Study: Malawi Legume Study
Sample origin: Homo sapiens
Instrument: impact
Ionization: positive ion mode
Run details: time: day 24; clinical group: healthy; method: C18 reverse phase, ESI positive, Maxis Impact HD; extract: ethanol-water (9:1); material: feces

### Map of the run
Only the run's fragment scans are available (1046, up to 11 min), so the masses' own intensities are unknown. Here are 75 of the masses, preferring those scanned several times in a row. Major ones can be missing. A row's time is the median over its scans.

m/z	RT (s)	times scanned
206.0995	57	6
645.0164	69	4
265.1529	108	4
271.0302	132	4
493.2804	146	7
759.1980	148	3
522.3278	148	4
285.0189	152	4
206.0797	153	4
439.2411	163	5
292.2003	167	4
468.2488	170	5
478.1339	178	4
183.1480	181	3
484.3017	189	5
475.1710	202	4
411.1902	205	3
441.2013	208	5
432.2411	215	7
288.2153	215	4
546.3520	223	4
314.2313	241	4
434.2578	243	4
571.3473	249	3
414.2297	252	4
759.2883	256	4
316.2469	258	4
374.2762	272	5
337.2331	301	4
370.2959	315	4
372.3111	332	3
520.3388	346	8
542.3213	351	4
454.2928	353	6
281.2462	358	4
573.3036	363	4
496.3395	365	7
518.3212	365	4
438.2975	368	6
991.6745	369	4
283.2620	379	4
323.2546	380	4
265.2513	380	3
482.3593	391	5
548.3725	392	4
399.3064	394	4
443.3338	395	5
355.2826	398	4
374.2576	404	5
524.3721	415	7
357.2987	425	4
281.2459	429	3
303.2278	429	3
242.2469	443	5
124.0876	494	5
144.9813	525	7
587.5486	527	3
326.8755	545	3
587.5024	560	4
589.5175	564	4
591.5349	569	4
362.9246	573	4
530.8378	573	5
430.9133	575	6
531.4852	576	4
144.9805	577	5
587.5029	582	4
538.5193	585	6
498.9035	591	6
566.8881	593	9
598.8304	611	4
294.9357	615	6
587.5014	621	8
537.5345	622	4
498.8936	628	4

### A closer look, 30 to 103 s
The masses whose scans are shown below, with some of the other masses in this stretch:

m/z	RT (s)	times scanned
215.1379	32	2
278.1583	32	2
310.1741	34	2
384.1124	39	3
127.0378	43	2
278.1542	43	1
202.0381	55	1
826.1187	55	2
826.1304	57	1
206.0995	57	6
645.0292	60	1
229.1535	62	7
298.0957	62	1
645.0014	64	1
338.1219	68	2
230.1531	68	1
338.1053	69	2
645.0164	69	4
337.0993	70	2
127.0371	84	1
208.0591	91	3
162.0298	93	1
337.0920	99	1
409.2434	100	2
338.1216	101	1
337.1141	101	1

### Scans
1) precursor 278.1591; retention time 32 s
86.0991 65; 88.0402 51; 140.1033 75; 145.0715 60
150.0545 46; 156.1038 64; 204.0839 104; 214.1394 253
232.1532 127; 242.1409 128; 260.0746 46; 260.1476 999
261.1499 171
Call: Likely formula C12H23NO6 ([M+H]+, ion C12H24NO6+). This scan alone may not settle the call. Estimated probability 0.72.
Peak formulas, by exact mass:
m/z 88.0402 C3H6NO2+ loss of C9H18O4
m/z 150.0545 C8H8NO2+
m/z 232.1532 C11H22NO4+ loss of CH2O2
m/z 260.1476 C12H22NO5+ loss of H2O

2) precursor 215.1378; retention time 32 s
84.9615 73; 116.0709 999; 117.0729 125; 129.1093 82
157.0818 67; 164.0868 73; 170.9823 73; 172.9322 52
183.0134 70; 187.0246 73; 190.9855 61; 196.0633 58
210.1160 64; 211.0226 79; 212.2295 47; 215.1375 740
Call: Best ion formula, uncertain: C10H19N2O3+. Estimated probability 0.58.
Candidates for C10H18N2O3 [M+H]+, with the chance of each:
Valylproline, CC(C)C(N)C(=O)N1CCCC1C(=O)O 24%
something else 76%
Peak formulas, by exact mass:
m/z 116.0709 C5H10NO2+ loss of C5H9NO
m/z 215.1375 C10H19N2O3+ (precursor)

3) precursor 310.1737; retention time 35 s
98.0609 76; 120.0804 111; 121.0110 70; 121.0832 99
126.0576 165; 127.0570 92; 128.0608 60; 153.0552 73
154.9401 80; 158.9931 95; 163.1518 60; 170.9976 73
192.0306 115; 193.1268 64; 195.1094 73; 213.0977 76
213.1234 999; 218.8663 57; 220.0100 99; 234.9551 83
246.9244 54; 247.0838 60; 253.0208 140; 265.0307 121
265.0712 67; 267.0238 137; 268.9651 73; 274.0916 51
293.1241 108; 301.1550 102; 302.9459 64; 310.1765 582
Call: Likely formula C15H23N3O4 ([M+H]+, ion C15H24N3O4+). This scan alone may not settle the call. Estimated probability 0.75.
Candidates for C15H23N3O4 [M+H]+, with the chance of each:
Pro-Pro-Pro, O=C(O)C1CCCN1C(=O)C1CCCN1C(=O)C1CCCN1 16%
something else 84%
Peak formulas, by exact mass:
m/z 98.0609 C5H8NO+
m/z 120.0804 C8H10N+ loss of C7H14N2O4
m/z 153.0552 C8H9O3+ loss of C7H15N3O
m/z 213.1234 C10H17N2O3+ loss of C5H7NO
m/z 310.1765 C15H24N3O4+ (precursor)

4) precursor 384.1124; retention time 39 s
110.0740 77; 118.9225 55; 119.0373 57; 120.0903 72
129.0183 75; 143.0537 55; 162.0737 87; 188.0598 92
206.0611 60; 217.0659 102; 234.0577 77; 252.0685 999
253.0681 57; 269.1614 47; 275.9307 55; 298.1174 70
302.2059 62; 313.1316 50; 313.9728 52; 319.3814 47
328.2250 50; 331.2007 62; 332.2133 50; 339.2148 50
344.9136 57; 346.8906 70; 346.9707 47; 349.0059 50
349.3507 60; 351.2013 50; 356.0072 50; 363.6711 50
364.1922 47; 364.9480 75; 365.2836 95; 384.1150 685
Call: Tentatively S-N6-succinyladenosine, O=C(O)CC(Nc1ncnc2c1ncn2C1OC(CO)C(O)C1O)C(=O)O (C14H17N5O8, [M+H]+). Estimated probability 0.63.
Candidates for C14H17N5O8 [M+H]+, with the chance of each:
S-N6-succinyladenosine, O=C(O)CC(Nc1ncnc2c1ncn2C1OC(CO)C(O)C1O)C(=O)O 63%
something else 37%
Peak formulas, by exact mass:
m/z 129.0183 C5H5O4+
m/z 217.0659 C4H13N2O8+ loss of C10H5N3
m/z 253.0681 C7H13N2O8+ loss of C7H5N3
m/z 384.1150 C14H18N5O8+ (precursor)

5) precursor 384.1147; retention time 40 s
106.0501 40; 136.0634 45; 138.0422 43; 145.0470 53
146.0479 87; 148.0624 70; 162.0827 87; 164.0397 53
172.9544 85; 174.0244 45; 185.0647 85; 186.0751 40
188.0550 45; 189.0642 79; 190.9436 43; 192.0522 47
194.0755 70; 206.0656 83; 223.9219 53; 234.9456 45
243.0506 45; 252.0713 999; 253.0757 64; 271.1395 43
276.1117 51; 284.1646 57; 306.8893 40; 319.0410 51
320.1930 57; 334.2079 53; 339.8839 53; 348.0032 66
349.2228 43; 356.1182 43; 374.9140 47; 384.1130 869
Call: Tentatively S-N6-succinyladenosine, O=C(O)CC(Nc1ncnc2c1ncn2C1OC(CO)C(O)C1O)C(=O)O (C14H17N5O8, [M+H]+). Estimated probability 0.51.
Candidates for C14H17N5O8 [M+H]+, with the chance of each:
S-N6-succinyladenosine, O=C(O)CC(Nc1ncnc2c1ncn2C1OC(CO)C(O)C1O)C(=O)O 51%
something else 49%
Peak formulas, by exact mass:
m/z 106.0501 C3H8NO3+
m/z 148.0624 C6H6N5+
m/z 174.0244 C2H8NO8+
m/z 185.0647 C5H13O7+ loss of C9H5N5O
m/z 188.0550 C7H10NO5+ loss of C7H8N4O3
m/z 192.0522 C7H6N5O2+ loss of C7H12O6
m/z 206.0656 C7H12NO6+ loss of C7H6N4O2
m/z 356.1182 C13H18N5O7+ loss of CO
m/z 384.1130 C14H18N5O8+ (precursor)

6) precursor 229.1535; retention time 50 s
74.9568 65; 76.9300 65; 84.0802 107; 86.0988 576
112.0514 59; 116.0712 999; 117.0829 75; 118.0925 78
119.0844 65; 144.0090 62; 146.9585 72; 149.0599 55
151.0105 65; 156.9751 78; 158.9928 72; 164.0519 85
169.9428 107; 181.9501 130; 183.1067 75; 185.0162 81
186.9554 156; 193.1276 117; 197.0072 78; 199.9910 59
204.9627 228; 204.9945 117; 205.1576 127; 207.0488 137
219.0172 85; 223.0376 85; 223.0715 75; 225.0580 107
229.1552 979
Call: Likely formula C11H20N2O3 ([M+H]+, ion C11H21N2O3+).

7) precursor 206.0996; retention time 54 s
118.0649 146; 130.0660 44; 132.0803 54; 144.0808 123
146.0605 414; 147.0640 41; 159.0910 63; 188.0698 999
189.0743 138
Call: Low-mass fragments fit 144.0808 C10H10N+, 132.0803 C9H10N+, 118.0649 C8H8N+. No formula scored well. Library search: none.

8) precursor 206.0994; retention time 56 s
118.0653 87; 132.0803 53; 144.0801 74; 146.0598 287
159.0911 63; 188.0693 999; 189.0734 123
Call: Low-mass fragments fit 132.0803 C9H10N+, 118.0653 C8H8N+. No formula scored well. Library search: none.

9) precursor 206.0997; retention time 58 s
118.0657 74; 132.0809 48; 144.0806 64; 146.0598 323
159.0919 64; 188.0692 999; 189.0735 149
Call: Low-mass fragments fit 144.0806 C10H10N+, 118.0657 C8H8N+. No formula scored well. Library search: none.

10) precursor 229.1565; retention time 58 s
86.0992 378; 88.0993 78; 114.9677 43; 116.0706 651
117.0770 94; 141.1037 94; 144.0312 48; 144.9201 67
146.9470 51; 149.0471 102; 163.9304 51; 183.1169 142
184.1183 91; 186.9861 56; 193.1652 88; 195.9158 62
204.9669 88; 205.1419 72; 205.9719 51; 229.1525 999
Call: Precursor loses C2H6O to 183.1169. Low-mass fragments fit 116.0706 C5H10NO2+. No formula scored well. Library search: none.

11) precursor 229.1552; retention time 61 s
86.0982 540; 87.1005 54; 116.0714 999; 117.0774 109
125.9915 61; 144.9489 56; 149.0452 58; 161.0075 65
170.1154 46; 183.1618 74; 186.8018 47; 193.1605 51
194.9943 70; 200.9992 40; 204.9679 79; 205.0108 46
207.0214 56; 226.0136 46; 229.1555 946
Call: Likely formula C11H20N2O3 ([M+H]+, ion C11H21N2O3+). Estimated probability 0.92. Class: Carboxylic acids and derivatives. This scan alone may not settle the call.
Candidates for C11H20N2O3 [M+H]+, with the chance of each:
Leucylproline, CC(C)CC(N)C(=O)N1CCCC1C(=O)O 32%
H-Ile-Pro-OH, CCC(C)C(N)C(=O)N1CCCC1C(=O)O 13%
something else 55%
Peak formulas, by exact mass:
m/z 116.0714 C5H10NO2+ loss of C6H11NO
m/z 229.1555 C11H21N2O3+ (precursor)

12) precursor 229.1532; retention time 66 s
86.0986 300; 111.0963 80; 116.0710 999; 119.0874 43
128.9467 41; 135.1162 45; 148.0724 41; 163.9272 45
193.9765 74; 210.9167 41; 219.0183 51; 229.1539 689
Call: Likely formula C11H20N2O3 ([M+H]+, ion C11H21N2O3+). This scan alone may not settle the call. Estimated probability 0.93.
Candidates for C11H20N2O3 [M+H]+, with the chance of each:
H-Ile-Pro-OH, CCC(C)C(N)C(=O)N1CCCC1C(=O)O 26%
Leucylproline, CC(C)CC(N)C(=O)N1CCCC1C(=O)O 15%
something else 59%
Peak formulas, by exact mass:
m/z 116.0710 C5H10NO2+ loss of C6H11NO
m/z 135.1162 C10H15+ loss of CH6N2O3
m/z 229.1539 C11H21N2O3+ (precursor)

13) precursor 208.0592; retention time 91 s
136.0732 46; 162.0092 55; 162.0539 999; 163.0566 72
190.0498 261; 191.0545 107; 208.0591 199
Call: Likely formula C10H9NO4 ([M+H]+, ion C10H10NO4+). This scan alone may not settle the call. Estimated probability 0.92.
Peak formulas, by exact mass:
m/z 162.0539 C9H8NO2+ loss of CH2O2
m/z 190.0498 C10H8NO3+ loss of H2O
m/z 208.0591 C10H10NO4+ (precursor)

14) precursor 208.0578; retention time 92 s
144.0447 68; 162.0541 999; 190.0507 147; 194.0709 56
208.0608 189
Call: Likely formula C10H9NO4 ([M+H]+, ion C10H10NO4+). This scan alone may not settle the call. Estimated probability 0.82.
Peak formulas, by exact mass:
m/z 144.0447 C9H6NO+ loss of CH2O2 + H2O
m/z 162.0541 C9H8NO2+ loss of CH2O2
m/z 190.0507 C10H8NO3+ loss of H2O
m/z 208.0608 C10H10NO4+ (precursor)

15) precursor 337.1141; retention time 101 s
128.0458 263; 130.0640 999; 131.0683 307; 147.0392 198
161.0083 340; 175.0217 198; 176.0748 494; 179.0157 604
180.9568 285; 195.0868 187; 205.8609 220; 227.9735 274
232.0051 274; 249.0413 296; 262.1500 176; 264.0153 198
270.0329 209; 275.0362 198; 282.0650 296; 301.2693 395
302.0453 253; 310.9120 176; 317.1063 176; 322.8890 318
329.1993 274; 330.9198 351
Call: Best ion formula, uncertain: C17H16F3N2O2+.

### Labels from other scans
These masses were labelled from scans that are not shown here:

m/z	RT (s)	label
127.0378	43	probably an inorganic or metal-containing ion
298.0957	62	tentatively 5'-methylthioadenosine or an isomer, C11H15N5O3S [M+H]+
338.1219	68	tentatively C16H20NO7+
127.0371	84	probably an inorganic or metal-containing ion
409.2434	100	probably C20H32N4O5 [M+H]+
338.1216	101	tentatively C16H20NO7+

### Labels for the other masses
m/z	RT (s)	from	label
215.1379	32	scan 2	tentatively C10H19N2O3+
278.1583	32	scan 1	probably C12H23NO6 [M+H]+
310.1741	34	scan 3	probably C15H23N3O4 [M+H]+
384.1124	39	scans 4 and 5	tentatively S-N6-succinyladenosine, C14H17N5O8 [M+H]+
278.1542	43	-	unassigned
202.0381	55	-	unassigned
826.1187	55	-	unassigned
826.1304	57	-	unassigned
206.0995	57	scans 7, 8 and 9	unassigned
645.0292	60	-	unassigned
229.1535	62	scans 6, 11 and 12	probably C11H20N2O3 [M+H]+
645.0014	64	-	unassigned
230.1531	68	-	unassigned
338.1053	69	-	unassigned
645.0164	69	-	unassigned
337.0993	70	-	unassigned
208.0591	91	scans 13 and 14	probably C10H9NO4 [M+H]+
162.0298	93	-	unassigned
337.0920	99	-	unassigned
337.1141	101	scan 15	tentatively C17H16F3N2O2+